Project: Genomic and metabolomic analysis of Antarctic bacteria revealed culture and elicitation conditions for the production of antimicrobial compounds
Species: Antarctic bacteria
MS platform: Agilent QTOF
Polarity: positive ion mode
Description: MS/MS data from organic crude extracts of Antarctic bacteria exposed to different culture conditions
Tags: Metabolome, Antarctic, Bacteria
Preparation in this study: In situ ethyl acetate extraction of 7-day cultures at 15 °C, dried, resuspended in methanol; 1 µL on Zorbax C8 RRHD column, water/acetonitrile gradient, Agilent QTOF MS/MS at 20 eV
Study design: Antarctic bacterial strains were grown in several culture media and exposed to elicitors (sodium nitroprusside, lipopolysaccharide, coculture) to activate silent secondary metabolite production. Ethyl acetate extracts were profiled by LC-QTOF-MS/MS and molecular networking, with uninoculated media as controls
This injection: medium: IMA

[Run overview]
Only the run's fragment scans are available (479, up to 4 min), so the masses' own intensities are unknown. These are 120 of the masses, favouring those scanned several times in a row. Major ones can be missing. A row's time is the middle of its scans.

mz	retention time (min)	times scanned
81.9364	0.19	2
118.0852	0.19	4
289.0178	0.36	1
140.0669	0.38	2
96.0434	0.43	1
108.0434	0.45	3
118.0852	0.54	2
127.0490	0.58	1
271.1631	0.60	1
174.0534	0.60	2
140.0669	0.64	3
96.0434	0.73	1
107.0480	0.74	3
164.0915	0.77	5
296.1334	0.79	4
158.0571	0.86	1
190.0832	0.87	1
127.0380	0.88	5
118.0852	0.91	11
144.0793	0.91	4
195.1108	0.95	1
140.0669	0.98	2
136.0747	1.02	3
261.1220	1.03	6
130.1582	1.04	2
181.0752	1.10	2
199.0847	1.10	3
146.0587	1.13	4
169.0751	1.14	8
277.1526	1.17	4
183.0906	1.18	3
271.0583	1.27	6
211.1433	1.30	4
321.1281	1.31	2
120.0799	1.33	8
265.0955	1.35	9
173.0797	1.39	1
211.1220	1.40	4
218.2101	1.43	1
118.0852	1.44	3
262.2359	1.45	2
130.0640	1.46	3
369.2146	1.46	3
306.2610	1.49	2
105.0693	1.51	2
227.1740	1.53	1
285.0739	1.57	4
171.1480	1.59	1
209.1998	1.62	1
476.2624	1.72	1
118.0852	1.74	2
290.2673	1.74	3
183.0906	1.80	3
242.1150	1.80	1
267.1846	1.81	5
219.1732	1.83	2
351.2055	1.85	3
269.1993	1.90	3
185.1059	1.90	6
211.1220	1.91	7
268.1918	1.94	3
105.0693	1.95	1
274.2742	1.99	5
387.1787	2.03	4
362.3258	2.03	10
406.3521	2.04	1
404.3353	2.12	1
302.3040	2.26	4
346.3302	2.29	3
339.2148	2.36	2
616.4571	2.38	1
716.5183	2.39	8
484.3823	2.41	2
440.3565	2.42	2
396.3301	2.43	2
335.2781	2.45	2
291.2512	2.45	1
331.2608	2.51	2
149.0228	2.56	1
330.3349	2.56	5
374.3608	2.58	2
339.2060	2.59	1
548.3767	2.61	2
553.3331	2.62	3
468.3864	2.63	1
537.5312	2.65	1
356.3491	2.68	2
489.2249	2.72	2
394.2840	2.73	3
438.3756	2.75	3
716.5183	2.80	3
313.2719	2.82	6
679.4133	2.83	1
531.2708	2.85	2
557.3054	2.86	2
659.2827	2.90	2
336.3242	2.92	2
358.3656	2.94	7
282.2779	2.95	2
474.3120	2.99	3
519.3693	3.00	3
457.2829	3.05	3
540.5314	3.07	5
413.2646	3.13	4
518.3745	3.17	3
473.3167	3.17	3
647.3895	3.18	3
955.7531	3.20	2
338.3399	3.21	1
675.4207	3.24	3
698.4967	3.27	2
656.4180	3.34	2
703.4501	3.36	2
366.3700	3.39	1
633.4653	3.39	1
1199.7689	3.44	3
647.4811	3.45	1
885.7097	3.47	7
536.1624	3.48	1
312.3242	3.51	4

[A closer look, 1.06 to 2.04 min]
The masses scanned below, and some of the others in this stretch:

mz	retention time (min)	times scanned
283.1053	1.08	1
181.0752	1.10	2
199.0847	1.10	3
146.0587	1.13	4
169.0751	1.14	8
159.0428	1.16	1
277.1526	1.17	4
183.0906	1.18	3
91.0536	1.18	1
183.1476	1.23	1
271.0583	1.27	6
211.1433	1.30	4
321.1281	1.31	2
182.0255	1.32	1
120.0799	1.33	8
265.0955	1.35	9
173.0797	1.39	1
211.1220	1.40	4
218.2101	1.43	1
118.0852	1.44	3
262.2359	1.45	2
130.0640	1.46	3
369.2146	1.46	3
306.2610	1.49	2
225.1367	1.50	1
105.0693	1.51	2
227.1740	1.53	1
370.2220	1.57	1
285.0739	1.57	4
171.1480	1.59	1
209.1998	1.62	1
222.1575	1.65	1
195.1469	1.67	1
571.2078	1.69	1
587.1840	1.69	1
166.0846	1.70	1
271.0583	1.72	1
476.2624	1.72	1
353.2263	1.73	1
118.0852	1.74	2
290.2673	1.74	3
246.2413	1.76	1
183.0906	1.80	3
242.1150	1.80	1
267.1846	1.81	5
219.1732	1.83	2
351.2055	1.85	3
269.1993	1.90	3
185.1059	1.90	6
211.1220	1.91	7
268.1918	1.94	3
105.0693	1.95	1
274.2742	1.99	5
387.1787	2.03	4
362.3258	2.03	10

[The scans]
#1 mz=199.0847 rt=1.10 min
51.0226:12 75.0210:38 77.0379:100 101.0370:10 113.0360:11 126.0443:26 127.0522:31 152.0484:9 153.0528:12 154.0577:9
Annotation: Tentative composition C12H11N2O+. This ion alone may not settle the call.
Fragment ions: 51.0226: C4H3+; 77.0379: C6H5+; 101.0370: C8H5+; 127.0522: C10H7+; 152.0484: C11H6N+

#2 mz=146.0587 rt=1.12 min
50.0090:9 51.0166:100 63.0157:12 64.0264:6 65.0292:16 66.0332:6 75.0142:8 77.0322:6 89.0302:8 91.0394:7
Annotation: Composition C9H8NO+; not identified further. Some main peaks are unassigned, so the spectrum may be mixed.

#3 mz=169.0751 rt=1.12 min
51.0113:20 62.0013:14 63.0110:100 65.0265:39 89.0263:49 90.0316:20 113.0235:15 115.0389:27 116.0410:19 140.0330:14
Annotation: Likely formula C11H8N2 ([M+H]+, ion C11H9N2+). This scan alone may not settle the call.
Candidates for C11H8N2 [M+H]+, with the chance of each: 0.18 Norharman, c1ccc2c(c1)[nH]c1cnccc12; 0.07 C1=Cc2c[nH]c3cccc(c23)C=N1; 0.75 not listed
Fragment ions: 62.0013: C4N+

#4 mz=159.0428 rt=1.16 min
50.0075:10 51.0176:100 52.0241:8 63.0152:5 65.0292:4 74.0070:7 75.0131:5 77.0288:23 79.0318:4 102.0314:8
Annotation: Composition C10H7O2+; not identified further. This scan alone may not settle the call. Some main peaks are unassigned, so the spectrum may be mixed.

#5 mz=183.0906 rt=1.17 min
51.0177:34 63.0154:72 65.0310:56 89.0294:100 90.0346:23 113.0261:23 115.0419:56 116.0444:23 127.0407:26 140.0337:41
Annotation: Composition C12H11N2+; not identified further. This scan alone may not settle the call. Some main peaks are unassigned, so the spectrum may be mixed.

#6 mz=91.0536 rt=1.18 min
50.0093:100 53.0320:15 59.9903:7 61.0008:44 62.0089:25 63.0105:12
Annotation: Tentative composition C7H7+. This scan alone may not settle the call. Some main peaks are unassigned, so the spectrum may be mixed.

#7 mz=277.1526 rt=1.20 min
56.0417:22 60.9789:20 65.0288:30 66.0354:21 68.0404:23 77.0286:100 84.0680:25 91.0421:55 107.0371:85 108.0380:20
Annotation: Composition C15H21N2O3+; not identified further. This scan alone may not settle the call. Some main peaks are unassigned, so the spectrum may be mixed.

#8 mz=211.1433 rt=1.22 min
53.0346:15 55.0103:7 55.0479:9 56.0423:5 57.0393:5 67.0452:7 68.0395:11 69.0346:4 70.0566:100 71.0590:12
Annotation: Tentative composition C11H19N2O2+. This scan alone may not settle the call. Some main peaks are unassigned, so the spectrum may be mixed.

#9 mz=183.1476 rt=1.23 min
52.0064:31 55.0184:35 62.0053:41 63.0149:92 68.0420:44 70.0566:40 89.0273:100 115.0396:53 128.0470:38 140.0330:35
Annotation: Tentative composition C10H19N2O+. This scan alone may not settle the call. Some main peaks are unassigned, so the spectrum may be mixed.

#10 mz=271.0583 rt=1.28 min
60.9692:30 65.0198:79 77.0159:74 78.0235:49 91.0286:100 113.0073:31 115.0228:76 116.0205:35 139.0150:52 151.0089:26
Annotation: Tentative composition C15H11O5+. This scan alone may not settle the call. Some main peaks are unassigned, so the spectrum may be mixed.

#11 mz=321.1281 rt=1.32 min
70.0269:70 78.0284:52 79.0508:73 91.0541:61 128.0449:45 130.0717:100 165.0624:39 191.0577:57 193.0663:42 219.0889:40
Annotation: By mass alone: 91.0541 C7H7+, 70.0269 C3H4NO+. Often a marker: 91.0541 (benzyl or tropylium); isomers are possible. No confident formula. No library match.

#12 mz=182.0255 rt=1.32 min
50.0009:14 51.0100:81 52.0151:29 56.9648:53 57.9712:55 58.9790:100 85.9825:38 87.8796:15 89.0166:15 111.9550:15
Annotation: Tentative composition C8H8NO2S+. This scan alone may not settle the call. Some main peaks are unassigned, so the spectrum may be mixed.

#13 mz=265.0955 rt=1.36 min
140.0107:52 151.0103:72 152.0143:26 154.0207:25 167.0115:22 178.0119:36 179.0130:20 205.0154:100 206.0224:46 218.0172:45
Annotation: Tentative composition C16H13N2O2+. This scan alone may not settle the call. Some main peaks are unassigned, so the spectrum may be mixed.

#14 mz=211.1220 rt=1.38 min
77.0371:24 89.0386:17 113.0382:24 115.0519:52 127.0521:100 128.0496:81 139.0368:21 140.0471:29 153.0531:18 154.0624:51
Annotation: Tentative composition C14H15N2+. This scan alone may not settle the call. Some main peaks are unassigned, so the spectrum may be mixed.

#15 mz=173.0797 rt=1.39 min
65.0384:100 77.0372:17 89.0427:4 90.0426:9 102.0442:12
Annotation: Tentative composition C8H13O4+.
Fragment ions: 65.0384: C5H5+; 77.0372: C6H5+

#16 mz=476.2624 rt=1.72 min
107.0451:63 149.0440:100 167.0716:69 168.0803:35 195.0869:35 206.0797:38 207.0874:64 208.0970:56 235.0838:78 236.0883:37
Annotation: No confident formula. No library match.

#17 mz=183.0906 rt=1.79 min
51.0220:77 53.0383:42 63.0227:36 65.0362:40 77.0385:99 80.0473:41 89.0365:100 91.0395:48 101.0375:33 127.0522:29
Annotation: Composition C12H11N2+; not identified further. This scan alone may not settle the call. Some main peaks are unassigned, so the spectrum may be mixed.

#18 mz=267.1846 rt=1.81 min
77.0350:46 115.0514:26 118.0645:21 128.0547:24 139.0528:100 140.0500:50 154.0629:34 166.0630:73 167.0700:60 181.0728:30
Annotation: Likely calcium adduct ion: CaC14H29NO+.

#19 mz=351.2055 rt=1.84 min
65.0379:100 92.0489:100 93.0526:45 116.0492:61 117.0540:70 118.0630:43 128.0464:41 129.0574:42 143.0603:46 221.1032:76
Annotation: By mass alone: 117.0540 C5H9O3+, 116.0492 C8H6N+. No confident formula. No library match.

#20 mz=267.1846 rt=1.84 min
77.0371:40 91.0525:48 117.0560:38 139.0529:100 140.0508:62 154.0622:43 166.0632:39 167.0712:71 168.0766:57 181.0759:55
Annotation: Composition C18H23N2+; not identified further. This scan alone may not settle the call.
Fragment ions: 77.0371: C6H5+; 91.0525: C7H7+; 139.0529: C11H7+; 166.0632: C12H8N+; 181.0759: C12H9N2+

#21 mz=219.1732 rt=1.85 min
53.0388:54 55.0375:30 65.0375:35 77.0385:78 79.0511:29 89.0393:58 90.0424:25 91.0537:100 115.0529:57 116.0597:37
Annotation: Tentative composition C15H23O+.
Fragment ions: 53.0388: C4H5+; 65.0375: C5H5+; 77.0385: C6H5+; 89.0393: C7H5+; 91.0537: C7H7+; 115.0529: C9H7+

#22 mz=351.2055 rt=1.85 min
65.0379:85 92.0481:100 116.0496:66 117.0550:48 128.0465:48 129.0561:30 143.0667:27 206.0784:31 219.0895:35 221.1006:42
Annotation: Likely formula C22H26N2O2 ([M+H]+, ion C22H27N2O2+). This scan alone may not settle the call.
Fragment ions: 65.0379: C5H5+; 92.0481: C6H6N+; 116.0496: C8H6N+; 219.0895: C15H11N2+

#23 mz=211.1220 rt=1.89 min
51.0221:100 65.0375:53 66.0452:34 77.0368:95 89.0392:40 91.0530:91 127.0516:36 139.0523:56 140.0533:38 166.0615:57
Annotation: Likely formula C14H14N2 ([M+H]+, ion C14H15N2+). This scan alone may not settle the call.
Fragment ions: 51.0221: C4H3+; 65.0375: C5H5+; 77.0368: C6H5+; 89.0392: C7H5+; 91.0530: C7H7+; 139.0523: C11H7+

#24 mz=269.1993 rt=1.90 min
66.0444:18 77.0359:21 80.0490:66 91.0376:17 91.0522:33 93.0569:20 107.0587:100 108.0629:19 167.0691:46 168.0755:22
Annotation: Likely formula C18H24N2 ([M+H]+, ion C18H25N2+). This scan alone may not settle the call.
Candidates for C18H24N2 [M+H]+, with the chance of each: 0.22 6PPD, CC(C)CC(C)Nc1ccc(Nc2ccccc2)cc1; 0.11 4-N-hexan-2-yl-1-N-phenylbenzene-1,4-diamine, CCCCC(C)Nc1ccc(Nc2ccccc2)cc1; 0.67 not listed
Fragment ions: 80.0490: C5H6N+; 107.0587: C6H7N2+

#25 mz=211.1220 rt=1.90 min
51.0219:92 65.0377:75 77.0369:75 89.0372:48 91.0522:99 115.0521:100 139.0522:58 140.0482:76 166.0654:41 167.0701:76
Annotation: Likely formula C14H14N2 ([M+H]+, ion C14H15N2+).
Candidates for C14H14N2 [M+H]+, with the chance of each: 0.07 N,N-diphenylaziridin-1-amine, c1ccc(N(c2ccccc2)N2CC2)cc1; 0.05 2-ethenyl-1,1-diphenylhydrazine, C=CNN(c1ccccc1)c1ccccc1; 0.88 not listed
Fragment ions: 51.0219: C4H3+; 65.0377: C5H5+; 77.0369: C6H5+; 89.0372: C7H5+; 139.0522: C11H7+; 140.0482: C10H6N+; 166.0654: C12H8N+

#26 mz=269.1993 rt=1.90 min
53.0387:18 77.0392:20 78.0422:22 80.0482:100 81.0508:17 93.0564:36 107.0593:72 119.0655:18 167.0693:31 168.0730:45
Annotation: Likely formula C18H24N2 ([M+H]+, ion C18H25N2+). This scan alone may not settle the call.
Candidates for C18H24N2 [M+H]+, with the chance of each: 0.22 6PPD, CC(C)CC(C)Nc1ccc(Nc2ccccc2)cc1; 0.11 4-N-hexan-2-yl-1-N-phenylbenzene-1,4-diamine, CCCCC(C)Nc1ccc(Nc2ccccc2)cc1; 0.67 not listed
Fragment ions: 53.0387: C4H5+; 77.0392: C6H5+; 80.0482: C5H6N+; 107.0593: C6H7N2+

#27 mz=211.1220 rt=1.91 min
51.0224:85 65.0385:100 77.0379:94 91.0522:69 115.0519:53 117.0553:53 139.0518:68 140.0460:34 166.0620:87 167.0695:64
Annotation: Composition C14H15N2+; not identified further. This scan alone may not settle the call. Some main peaks are unassigned, so the spectrum may be mixed.

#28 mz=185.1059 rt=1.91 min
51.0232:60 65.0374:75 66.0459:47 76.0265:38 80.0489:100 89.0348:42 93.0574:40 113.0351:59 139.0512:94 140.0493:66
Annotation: [M+H]+ of C12H12N2; a weak lead is N-Phenyl-1,4-benzenediamine, Nc1ccc(Nc2ccccc2)cc1 or something close to it. This scan alone may not settle the call.
Candidates for C12H12N2 [M+H]+, with the chance of each: 0.43 N-Phenyl-1,4-benzenediamine, Nc1ccc(Nc2ccccc2)cc1; 0.57 not listed
Fragment ions: 51.0232: C4H3+; 65.0374: C5H5+; 80.0489: C5H6N+; 140.0493: C10H6N+

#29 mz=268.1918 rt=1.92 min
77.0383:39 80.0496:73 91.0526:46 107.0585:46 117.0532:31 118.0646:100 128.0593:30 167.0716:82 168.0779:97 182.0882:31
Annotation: By mass alone: 117.0532 C5H9O3+, 80.0496 C5H6N+. No confident formula. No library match.

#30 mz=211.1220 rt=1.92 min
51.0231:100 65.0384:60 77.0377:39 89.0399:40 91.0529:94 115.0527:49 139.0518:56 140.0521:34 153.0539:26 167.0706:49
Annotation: Likely formula C14H14N2 ([M+H]+, ion C14H15N2+).
Candidates for C14H14N2 [M+H]+, with the chance of each: 0.07 N,N-diphenylaziridin-1-amine, c1ccc(N(c2ccccc2)N2CC2)cc1; 0.05 2-ethenyl-1,1-diphenylhydrazine, C=CNN(c1ccccc1)c1ccccc1; 0.88 not listed
Fragment ions: 51.0231: C4H3+; 65.0384: C5H5+; 77.0377: C6H5+; 89.0399: C7H5+; 91.0529: C7H7+; 115.0527: C9H7+

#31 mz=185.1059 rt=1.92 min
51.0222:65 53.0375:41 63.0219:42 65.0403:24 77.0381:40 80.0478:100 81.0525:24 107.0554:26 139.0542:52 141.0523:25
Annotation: Likely formula C12H12N2 ([M+H]+, ion C12H13N2+). This scan alone may not settle the call.
Candidates for C12H12N2 [M+H]+, with the chance of each: 0.24 2-N-phenylbenzene-1,2-diamine, Nc1ccccc1Nc1ccccc1; 0.03 N-Phenyl-1,4-benzenediamine, Nc1ccc(Nc2ccccc2)cc1; 0.03 4a,5,10,10a-tetrahydrophenazine, C1=CC2Nc3ccccc3NC2C=C1; 0.70 not listed
Fragment ions: 51.0222: C4H3+; 53.0375: C4H5+; 63.0219: C5H3+; 77.0381: C6H5+; 80.0478: C5H6N+; 139.0542: C11H7+

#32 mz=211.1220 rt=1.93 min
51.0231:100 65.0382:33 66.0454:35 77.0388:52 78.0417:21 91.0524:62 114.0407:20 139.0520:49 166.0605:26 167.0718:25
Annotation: Likely formula C14H14N2 ([M+H]+, ion C14H15N2+).
Candidates for C14H14N2 [M+H]+, with the chance of each: 0.07 N,N-diphenylaziridin-1-amine, c1ccc(N(c2ccccc2)N2CC2)cc1; 0.05 2-ethenyl-1,1-diphenylhydrazine, C=CNN(c1ccccc1)c1ccccc1; 0.88 not listed
Fragment ions: 51.0231: C4H3+; 65.0382: C5H5+; 77.0388: C6H5+; 91.0524: C7H7+

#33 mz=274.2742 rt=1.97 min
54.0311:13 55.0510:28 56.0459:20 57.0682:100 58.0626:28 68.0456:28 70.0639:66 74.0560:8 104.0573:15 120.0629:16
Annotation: Likely formula C16H35NO2 ([M+H]+, ion C16H36NO2+). This scan alone may not settle the call.
Candidates, with the chance of each: 0.26 Lauryldiethanolamine, CCCCCCCCCCCCN(CCO)CCO as [M+H]+; 0.05 Ethyl myristate, CCCCCCCCCCCCCC(=O)OCC as [M+NH4]+; 0.69 not listed
Fragment ions: 57.0682: C4H9+; 70.0639: C4H8N+

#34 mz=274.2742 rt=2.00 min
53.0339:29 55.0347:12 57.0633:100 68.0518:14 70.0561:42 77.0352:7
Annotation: Composition C16H36NO2+; not identified further. This scan alone may not settle the call. Some main peaks are unassigned, so the spectrum may be mixed.

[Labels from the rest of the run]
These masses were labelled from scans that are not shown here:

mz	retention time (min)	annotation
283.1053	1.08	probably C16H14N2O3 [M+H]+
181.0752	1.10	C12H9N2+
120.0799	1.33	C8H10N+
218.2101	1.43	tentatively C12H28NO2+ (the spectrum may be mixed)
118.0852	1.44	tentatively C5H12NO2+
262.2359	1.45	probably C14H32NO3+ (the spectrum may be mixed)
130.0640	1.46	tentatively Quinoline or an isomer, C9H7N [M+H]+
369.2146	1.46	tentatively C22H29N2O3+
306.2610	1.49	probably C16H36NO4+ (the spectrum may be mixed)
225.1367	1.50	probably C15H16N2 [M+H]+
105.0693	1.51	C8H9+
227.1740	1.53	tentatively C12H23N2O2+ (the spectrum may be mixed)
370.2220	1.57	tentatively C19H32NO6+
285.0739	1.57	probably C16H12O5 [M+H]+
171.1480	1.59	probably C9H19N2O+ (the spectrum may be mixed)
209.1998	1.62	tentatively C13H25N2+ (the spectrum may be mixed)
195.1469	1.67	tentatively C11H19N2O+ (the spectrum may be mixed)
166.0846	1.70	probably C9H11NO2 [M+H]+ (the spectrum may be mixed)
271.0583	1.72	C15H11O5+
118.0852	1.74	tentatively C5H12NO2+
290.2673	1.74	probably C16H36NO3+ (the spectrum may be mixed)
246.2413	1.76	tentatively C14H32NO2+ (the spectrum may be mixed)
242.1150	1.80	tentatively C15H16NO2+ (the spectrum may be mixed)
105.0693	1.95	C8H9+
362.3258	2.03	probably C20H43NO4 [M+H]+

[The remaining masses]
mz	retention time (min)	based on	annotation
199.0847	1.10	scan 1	tentatively C12H11N2O+
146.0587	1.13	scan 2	probably C9H8NO+ (the spectrum may be mixed)
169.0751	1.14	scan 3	probably C11H8N2 [M+H]+
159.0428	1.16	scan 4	probably C10H7O2+ (the spectrum may be mixed)
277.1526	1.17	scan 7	probably C15H21N2O3+ (the spectrum may be mixed)
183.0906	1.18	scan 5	probably C12H11N2+ (the spectrum may be mixed)
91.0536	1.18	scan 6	tentatively C7H7+ (the spectrum may be mixed)
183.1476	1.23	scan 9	tentatively C10H19N2O+ (the spectrum may be mixed)
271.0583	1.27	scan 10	tentatively C15H11O5+ (the spectrum may be mixed)
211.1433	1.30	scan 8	tentatively C11H19N2O2+ (the spectrum may be mixed)
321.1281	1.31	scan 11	unknown
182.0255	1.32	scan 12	tentatively C8H8NO2S+ (the spectrum may be mixed)
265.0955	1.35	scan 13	tentatively C16H13N2O2+ (the spectrum may be mixed)
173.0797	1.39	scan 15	tentatively C8H13O4+
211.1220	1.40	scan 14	tentatively C14H15N2+ (the spectrum may be mixed)
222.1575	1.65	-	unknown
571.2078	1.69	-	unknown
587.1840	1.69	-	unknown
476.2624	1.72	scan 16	unknown
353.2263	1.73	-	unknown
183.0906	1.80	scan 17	probably C12H11N2+ (the spectrum may be mixed)
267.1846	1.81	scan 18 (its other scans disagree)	probably a calcium adduct ion
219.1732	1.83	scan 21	tentatively C15H23O+
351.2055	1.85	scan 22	probably C22H26N2O2 [M+H]+
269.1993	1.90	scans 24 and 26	probably C18H24N2 [M+H]+
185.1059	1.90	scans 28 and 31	tentatively N-Phenyl-1,4-benzenediamine or an isomer, C12H12N2 [M+H]+, usually a lab contaminant
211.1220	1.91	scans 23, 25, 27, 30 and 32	probably C14H14N2 [M+H]+
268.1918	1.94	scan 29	unknown
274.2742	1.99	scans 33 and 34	probably C16H35NO2 [M+H]+
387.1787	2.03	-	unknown